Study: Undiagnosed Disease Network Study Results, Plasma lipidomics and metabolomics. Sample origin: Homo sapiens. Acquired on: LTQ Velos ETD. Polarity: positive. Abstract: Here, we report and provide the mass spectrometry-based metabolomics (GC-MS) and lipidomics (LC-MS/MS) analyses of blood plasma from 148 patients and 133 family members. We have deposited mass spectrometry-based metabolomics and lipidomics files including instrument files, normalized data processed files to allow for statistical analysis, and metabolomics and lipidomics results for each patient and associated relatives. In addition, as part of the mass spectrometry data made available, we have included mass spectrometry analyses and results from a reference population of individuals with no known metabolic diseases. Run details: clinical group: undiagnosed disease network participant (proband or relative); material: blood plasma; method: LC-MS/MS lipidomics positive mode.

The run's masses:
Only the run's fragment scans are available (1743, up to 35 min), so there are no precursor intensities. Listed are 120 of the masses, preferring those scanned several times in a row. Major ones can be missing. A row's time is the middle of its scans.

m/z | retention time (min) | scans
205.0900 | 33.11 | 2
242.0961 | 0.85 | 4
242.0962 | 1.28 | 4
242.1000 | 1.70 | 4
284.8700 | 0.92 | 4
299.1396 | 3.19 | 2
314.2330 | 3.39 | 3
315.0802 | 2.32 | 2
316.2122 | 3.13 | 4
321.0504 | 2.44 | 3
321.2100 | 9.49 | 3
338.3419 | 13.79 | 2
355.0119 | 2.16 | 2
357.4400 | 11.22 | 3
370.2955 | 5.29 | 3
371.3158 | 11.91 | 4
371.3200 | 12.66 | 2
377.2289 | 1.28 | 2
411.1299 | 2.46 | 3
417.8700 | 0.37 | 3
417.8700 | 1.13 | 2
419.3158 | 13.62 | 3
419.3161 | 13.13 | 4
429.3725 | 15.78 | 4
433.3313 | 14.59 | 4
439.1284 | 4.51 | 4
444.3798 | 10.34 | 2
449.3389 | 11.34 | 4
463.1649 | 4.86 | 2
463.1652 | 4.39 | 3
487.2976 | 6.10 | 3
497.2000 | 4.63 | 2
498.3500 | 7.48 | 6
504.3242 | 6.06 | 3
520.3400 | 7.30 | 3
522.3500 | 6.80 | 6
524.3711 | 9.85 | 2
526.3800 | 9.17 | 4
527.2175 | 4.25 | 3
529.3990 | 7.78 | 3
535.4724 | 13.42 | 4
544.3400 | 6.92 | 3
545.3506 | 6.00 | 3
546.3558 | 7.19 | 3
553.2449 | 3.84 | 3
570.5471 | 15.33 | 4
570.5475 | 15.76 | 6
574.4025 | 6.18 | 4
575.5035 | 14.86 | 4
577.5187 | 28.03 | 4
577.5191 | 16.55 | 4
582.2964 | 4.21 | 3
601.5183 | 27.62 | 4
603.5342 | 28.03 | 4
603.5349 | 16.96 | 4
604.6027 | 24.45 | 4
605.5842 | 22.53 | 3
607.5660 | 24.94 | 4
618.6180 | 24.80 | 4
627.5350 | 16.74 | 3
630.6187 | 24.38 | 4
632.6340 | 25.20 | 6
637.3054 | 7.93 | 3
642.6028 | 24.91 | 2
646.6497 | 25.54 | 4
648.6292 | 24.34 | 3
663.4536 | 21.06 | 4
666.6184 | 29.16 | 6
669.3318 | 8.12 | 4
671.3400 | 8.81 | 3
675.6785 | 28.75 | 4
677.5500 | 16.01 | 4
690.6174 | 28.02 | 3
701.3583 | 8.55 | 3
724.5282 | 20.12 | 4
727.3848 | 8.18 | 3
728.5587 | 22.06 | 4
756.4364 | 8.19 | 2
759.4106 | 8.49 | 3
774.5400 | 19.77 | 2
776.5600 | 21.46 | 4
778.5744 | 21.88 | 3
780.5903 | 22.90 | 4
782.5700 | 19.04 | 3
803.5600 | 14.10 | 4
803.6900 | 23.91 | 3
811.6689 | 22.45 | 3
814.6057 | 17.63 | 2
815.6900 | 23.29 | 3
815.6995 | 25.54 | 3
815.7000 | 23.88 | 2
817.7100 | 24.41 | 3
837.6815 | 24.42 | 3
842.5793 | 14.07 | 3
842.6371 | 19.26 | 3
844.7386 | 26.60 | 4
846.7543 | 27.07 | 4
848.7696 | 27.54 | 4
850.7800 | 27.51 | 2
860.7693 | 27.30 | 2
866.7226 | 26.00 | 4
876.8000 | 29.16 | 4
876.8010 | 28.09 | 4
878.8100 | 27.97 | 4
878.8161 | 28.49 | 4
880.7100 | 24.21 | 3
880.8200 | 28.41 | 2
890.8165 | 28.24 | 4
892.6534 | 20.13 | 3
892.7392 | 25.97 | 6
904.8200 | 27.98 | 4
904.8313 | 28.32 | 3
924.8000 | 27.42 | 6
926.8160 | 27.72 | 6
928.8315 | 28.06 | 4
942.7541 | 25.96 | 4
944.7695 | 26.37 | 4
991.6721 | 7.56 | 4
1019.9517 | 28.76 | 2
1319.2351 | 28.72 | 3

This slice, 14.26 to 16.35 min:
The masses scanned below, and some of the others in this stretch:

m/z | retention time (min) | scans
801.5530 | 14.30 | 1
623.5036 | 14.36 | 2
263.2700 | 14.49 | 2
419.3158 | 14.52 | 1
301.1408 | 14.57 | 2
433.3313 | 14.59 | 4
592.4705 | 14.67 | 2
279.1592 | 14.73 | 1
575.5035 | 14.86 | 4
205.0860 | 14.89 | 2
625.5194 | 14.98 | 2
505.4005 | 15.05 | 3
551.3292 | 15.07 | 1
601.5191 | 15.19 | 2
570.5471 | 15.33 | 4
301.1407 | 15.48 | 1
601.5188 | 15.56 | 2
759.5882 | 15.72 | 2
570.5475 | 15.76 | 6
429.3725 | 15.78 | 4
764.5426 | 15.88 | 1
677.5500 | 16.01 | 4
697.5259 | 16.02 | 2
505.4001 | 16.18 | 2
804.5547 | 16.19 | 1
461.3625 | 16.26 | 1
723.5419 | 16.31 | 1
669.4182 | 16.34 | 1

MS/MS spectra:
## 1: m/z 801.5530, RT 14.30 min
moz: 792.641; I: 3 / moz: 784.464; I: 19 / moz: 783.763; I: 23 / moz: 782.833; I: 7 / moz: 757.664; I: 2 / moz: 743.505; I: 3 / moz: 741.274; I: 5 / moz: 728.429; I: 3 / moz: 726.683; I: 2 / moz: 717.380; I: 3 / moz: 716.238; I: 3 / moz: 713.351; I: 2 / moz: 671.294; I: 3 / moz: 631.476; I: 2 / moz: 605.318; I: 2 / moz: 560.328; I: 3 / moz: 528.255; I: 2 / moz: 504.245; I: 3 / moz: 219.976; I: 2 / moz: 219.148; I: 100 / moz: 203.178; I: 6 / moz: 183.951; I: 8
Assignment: Tentative composition C48H73N4O6+. This ion alone may not settle the call.

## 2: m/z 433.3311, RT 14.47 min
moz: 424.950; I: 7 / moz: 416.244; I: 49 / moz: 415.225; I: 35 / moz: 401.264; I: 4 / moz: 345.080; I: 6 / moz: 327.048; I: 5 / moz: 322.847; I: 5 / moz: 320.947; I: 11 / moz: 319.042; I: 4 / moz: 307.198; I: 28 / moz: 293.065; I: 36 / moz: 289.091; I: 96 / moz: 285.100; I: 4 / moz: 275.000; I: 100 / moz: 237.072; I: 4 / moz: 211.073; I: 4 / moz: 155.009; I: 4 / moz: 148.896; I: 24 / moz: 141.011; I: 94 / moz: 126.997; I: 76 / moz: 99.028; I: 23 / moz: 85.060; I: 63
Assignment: Tentative composition C27H45O4+. A better scan would help confirm this. Much of the strong signal is not assigned to this ion.

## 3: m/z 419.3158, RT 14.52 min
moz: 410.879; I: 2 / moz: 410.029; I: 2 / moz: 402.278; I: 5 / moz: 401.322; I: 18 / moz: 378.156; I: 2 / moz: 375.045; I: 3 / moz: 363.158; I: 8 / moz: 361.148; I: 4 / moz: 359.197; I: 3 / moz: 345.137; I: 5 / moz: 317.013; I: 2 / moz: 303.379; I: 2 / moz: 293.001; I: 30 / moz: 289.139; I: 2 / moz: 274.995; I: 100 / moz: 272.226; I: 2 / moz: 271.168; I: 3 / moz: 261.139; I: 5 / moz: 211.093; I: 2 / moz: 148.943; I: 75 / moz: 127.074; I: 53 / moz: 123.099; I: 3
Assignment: Tentative composition C26H43O4+. A better scan would help confirm this. Much of the strong signal is not assigned to this ion.

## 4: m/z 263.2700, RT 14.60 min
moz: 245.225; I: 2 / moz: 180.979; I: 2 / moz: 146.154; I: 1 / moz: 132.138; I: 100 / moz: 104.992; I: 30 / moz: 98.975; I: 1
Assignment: Tentative composition C14H35N2O2+. A better scan would help confirm this. Estimated probability 0.70.
Peak assignments: 132.138 C7H18NO+

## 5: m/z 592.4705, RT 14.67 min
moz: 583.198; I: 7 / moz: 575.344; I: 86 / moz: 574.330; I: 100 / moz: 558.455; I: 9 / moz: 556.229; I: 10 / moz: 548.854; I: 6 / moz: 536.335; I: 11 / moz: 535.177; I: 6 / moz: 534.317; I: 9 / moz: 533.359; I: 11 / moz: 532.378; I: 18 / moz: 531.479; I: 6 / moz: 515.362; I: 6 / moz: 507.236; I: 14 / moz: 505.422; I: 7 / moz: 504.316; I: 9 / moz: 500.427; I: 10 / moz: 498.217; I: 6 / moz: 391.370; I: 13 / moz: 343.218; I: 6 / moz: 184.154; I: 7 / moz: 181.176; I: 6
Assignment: Ion formula C32H67NO6P+; adduct and structure open. A better scan would help confirm this. Much of the strong signal is not assigned to this ion.

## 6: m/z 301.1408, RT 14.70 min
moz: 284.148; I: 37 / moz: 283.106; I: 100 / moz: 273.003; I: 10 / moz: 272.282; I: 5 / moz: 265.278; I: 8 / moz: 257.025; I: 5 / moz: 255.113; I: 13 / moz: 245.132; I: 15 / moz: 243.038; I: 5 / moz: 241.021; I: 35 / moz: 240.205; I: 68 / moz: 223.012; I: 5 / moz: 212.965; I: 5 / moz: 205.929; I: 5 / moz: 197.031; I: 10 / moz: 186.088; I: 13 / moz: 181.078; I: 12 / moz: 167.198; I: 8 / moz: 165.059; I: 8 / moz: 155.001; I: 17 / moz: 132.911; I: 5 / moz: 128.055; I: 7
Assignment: Tentative composition C16H22NaO4+. A better scan would help confirm this. Much of the strong signal is not assigned to this ion.

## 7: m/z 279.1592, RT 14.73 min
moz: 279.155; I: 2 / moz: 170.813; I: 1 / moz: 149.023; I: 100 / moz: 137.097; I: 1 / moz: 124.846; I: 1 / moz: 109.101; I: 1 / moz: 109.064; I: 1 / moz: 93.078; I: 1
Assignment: Tentatively Dibutyl phthalate, CCCCOC(=O)c1ccccc1C(=O)OCCCC or a related isomer (C16H22O4, [M+H]+). Estimated probability 0.52.
Peak assignments: 149.023 C8H5O3+

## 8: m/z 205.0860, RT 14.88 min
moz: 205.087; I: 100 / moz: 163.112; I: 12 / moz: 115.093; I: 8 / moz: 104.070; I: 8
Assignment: Tentative composition C12H13O3+.

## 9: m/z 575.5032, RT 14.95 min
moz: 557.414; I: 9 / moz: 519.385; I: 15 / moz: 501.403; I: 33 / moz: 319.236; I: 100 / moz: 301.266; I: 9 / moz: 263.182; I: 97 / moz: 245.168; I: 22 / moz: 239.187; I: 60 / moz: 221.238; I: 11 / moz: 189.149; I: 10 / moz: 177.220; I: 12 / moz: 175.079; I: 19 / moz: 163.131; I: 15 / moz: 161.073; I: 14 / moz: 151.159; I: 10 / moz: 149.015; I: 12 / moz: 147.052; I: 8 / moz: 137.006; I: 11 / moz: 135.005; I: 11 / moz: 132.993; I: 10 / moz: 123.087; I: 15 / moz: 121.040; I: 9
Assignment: Tentative composition C37H67O4+. A better scan would help confirm this. Much of the strong signal is not assigned to this ion.

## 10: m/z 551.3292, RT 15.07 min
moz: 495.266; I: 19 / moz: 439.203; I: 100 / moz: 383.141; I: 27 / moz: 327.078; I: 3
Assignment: [M+H]+ of C34H47O4P; best candidate, uncertain: bis(2,4-ditert-butylphenyl) phenyl phosphate, CC(C)(C)c1ccc(OP(=O)(Oc2ccccc2)Oc2ccc(C(C)(C)C)cc2C(C)(C)C)c(C(C)(C)C)c1. Estimated probability 0.55. Likely class: Organic phosphoric acids and derivatives.
Chance of each structure for C34H47O4P [M+H]+: 0.55 bis(2,4-ditert-butylphenyl) phenyl phosphate, CC(C)(C)c1ccc(OP(=O)(Oc2ccccc2)Oc2ccc(C(C)(C)C)cc2C(C)(C)C)c(C(C)(C)C)c1; 0.45 other
Peak assignments: 495.266 C30H40O4P+; 439.203 C26H32O4P+; 383.141 C22H24O4P+

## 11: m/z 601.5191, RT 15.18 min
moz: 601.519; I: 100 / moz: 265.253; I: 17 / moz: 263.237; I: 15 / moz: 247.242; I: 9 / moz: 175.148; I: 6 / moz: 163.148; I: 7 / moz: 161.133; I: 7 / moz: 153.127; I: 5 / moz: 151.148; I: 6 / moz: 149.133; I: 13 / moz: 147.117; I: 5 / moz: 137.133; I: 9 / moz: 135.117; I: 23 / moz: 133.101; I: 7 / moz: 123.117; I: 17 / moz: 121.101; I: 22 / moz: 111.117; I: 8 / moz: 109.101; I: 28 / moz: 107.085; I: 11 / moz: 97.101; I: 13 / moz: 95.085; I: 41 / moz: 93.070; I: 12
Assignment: Likely formula C39H70O5 ([M+H-H2O]+, ion C39H69O4+). Estimated probability 0.84.
Peak assignments: 601.519 C39H69O4+ precursor; 265.253 C18H33O+; 263.237 C18H31O+; 247.242 C18H31+; 175.148 C13H19+; 163.148 C12H19+; 161.133 C12H17+; 153.127 C10H17O+; 151.148 C11H19+; 149.133 C11H17+; 147.117 C11H15+; 137.133 C10H17+; 135.117 C10H15+; 133.101 C10H13+; 123.117 C9H15+; 121.101 C9H13+; 111.117 C8H15+; 109.101 C8H13+; 107.085 C8H11+; 97.101 C7H13+; 95.085 C7H11+; 93.070 C7H9+

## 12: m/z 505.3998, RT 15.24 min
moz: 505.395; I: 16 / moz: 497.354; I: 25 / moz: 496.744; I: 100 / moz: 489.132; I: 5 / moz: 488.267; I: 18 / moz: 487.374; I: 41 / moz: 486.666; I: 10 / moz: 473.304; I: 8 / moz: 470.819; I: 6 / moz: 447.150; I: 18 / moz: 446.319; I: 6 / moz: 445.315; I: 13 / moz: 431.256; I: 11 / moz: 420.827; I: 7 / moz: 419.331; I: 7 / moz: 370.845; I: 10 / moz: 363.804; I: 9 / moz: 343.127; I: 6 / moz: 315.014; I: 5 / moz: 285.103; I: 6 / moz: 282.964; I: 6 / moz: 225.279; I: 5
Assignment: Tentative composition C30H53N2O4+. A better scan would help confirm this. Much of the strong signal is not assigned to this ion.

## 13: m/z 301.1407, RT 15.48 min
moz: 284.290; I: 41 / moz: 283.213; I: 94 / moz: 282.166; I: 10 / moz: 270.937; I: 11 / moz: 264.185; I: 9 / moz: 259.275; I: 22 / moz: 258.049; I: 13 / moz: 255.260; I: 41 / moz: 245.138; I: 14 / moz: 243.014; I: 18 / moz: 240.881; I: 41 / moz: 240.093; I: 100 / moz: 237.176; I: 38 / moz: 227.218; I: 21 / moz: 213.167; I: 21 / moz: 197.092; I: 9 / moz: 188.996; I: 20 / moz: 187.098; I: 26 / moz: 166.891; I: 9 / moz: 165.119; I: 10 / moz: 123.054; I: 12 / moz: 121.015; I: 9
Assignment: Ion formula C16H22NaO4+; adduct and structure open. This ion alone may not settle the call. Much of the strong signal is not assigned to this ion.

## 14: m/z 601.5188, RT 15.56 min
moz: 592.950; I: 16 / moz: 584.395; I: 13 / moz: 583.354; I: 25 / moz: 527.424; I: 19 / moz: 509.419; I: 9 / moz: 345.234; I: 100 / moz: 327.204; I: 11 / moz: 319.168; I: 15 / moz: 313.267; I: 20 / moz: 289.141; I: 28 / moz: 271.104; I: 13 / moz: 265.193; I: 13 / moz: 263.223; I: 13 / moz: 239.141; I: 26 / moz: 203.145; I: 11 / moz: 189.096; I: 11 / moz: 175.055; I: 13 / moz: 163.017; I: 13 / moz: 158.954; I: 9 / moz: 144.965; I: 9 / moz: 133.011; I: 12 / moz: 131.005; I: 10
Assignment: Ion formula C39H69O4+; adduct and structure open. A better scan would help confirm this. Much of the strong signal is not assigned to this ion.

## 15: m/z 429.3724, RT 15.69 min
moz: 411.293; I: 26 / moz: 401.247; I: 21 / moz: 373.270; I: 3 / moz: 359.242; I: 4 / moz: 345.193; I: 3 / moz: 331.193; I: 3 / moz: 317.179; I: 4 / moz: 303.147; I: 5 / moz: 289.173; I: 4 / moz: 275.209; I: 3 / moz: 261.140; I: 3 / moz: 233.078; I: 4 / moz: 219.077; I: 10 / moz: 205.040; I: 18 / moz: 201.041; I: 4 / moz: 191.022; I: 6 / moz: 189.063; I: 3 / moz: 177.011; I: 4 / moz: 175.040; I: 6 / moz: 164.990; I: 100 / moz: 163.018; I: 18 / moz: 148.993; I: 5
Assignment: Ion formula C29H49O2+; adduct and structure open. A better scan would help confirm this. Much of the strong signal is not assigned to this ion.

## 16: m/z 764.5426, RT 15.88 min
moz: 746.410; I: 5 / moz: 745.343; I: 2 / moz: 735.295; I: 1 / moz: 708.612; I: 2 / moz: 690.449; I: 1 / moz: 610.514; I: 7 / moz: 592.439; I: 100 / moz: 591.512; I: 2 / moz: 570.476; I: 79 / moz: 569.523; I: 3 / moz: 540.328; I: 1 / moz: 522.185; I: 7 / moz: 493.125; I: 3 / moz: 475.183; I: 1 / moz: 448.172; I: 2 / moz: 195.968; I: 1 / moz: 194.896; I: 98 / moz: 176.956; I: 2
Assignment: Tentative composition C40H79NO10P+. A better scan would help confirm this.

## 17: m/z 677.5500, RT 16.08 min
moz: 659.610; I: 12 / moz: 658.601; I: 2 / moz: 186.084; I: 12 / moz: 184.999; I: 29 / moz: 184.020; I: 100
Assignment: Tentative composition C37H76N2O6P+. What was isolated is the M+2 isotope of that ion.

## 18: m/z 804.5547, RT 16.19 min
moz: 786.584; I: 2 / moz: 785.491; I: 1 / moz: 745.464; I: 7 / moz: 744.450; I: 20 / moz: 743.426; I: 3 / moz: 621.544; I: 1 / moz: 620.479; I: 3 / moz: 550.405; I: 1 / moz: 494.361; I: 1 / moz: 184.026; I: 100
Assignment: Tentative composition C46H79NO8P+. A better scan would help confirm this.

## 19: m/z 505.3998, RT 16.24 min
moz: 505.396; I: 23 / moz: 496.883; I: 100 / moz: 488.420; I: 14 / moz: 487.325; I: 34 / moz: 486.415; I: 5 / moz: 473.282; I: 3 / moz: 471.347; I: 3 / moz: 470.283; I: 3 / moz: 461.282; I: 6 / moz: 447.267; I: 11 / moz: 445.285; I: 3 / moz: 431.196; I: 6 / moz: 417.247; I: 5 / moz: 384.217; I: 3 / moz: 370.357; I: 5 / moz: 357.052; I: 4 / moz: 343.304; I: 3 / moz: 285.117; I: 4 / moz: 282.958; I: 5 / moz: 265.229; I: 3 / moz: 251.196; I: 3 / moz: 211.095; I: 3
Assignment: Tentative composition C30H53N2O4+. A better scan would help confirm this. Much of the strong signal is not assigned to this ion.

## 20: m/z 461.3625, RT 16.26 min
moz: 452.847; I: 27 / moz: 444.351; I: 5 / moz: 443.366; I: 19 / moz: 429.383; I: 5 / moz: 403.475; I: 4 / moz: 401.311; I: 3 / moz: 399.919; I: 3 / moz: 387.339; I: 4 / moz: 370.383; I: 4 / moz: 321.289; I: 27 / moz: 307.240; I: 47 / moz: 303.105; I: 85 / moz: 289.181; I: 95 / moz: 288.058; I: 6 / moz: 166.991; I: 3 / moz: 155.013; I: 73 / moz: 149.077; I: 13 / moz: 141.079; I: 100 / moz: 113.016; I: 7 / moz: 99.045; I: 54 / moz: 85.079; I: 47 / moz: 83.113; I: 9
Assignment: Tentative composition C29H49O4+. A better scan would help confirm this. Much of the strong signal is not assigned to this ion.

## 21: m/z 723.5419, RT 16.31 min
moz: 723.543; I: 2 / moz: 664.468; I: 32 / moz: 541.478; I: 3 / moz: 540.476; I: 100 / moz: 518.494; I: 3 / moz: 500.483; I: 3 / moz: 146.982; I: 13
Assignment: Tentatively the lipid SM 34:2;O2 (C39H77N2O6P, [M+Na]+). Estimated probability 0.54.
Peak assignments: 723.543 C39H77N2NaO6P+ precursor; 664.468 C36H68NNaO6P+; 146.982 C2H5NaO4P+

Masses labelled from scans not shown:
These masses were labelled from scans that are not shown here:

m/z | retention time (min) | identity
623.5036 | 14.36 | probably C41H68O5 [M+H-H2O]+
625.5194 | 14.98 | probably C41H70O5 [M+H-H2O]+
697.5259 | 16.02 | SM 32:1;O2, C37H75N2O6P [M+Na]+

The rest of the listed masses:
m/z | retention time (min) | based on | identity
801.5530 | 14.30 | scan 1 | tentatively C48H73N4O6+
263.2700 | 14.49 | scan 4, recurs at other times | tentatively C14H35N2O2+ (perhaps background, or a peak's tail)
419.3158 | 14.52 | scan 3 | tentatively C26H43O4+ (the spectrum may be mixed)
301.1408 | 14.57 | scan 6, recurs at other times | tentatively C16H22NaO4+ (the spectrum may be mixed) (perhaps background, or a peak's tail)
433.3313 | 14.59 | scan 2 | tentatively C27H45O4+ (the spectrum may be mixed)
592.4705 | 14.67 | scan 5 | probably C32H67NO6P+ (the spectrum may be mixed)
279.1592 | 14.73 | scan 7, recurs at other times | tentatively Dibutyl phthalate or an isomer, C16H22O4 [M+H]+, usually a lab contaminant (perhaps background, or a peak's tail)
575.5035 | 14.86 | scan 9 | tentatively C37H67O4+ (the spectrum may be mixed)
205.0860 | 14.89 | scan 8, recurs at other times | tentatively C12H13O3+ (perhaps background, or a peak's tail)
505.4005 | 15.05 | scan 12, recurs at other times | tentatively C30H53N2O4+ (the spectrum may be mixed) (perhaps background, or a peak's tail)
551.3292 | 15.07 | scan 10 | tentatively bis(2,4-ditert-butylphenyl) phenyl phosphate, C34H47O4P [M+H]+, usually a lab contaminant
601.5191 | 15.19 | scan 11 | probably C39H70O5 [M+H-H2O]+
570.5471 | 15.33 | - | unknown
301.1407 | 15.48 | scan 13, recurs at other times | probably C16H22NaO4+ (the spectrum may be mixed) (perhaps background, or a peak's tail)
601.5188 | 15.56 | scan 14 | probably C39H69O4+ (the spectrum may be mixed)
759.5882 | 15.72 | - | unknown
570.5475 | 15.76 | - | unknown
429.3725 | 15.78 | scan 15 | probably C29H49O2+ (the spectrum may be mixed)
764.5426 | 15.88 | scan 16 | tentatively C40H79NO10P+
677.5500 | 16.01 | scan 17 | perhaps an isotope peak of C37H76N2O6P+
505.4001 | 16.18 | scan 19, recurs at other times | tentatively C30H53N2O4+ (the spectrum may be mixed) (perhaps background, or a peak's tail)
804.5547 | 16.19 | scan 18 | tentatively C46H79NO8P+
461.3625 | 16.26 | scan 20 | tentatively C29H49O4+ (the spectrum may be mixed)
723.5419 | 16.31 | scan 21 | tentatively SM 34:2;O2, C39H77N2O6P [M+Na]+
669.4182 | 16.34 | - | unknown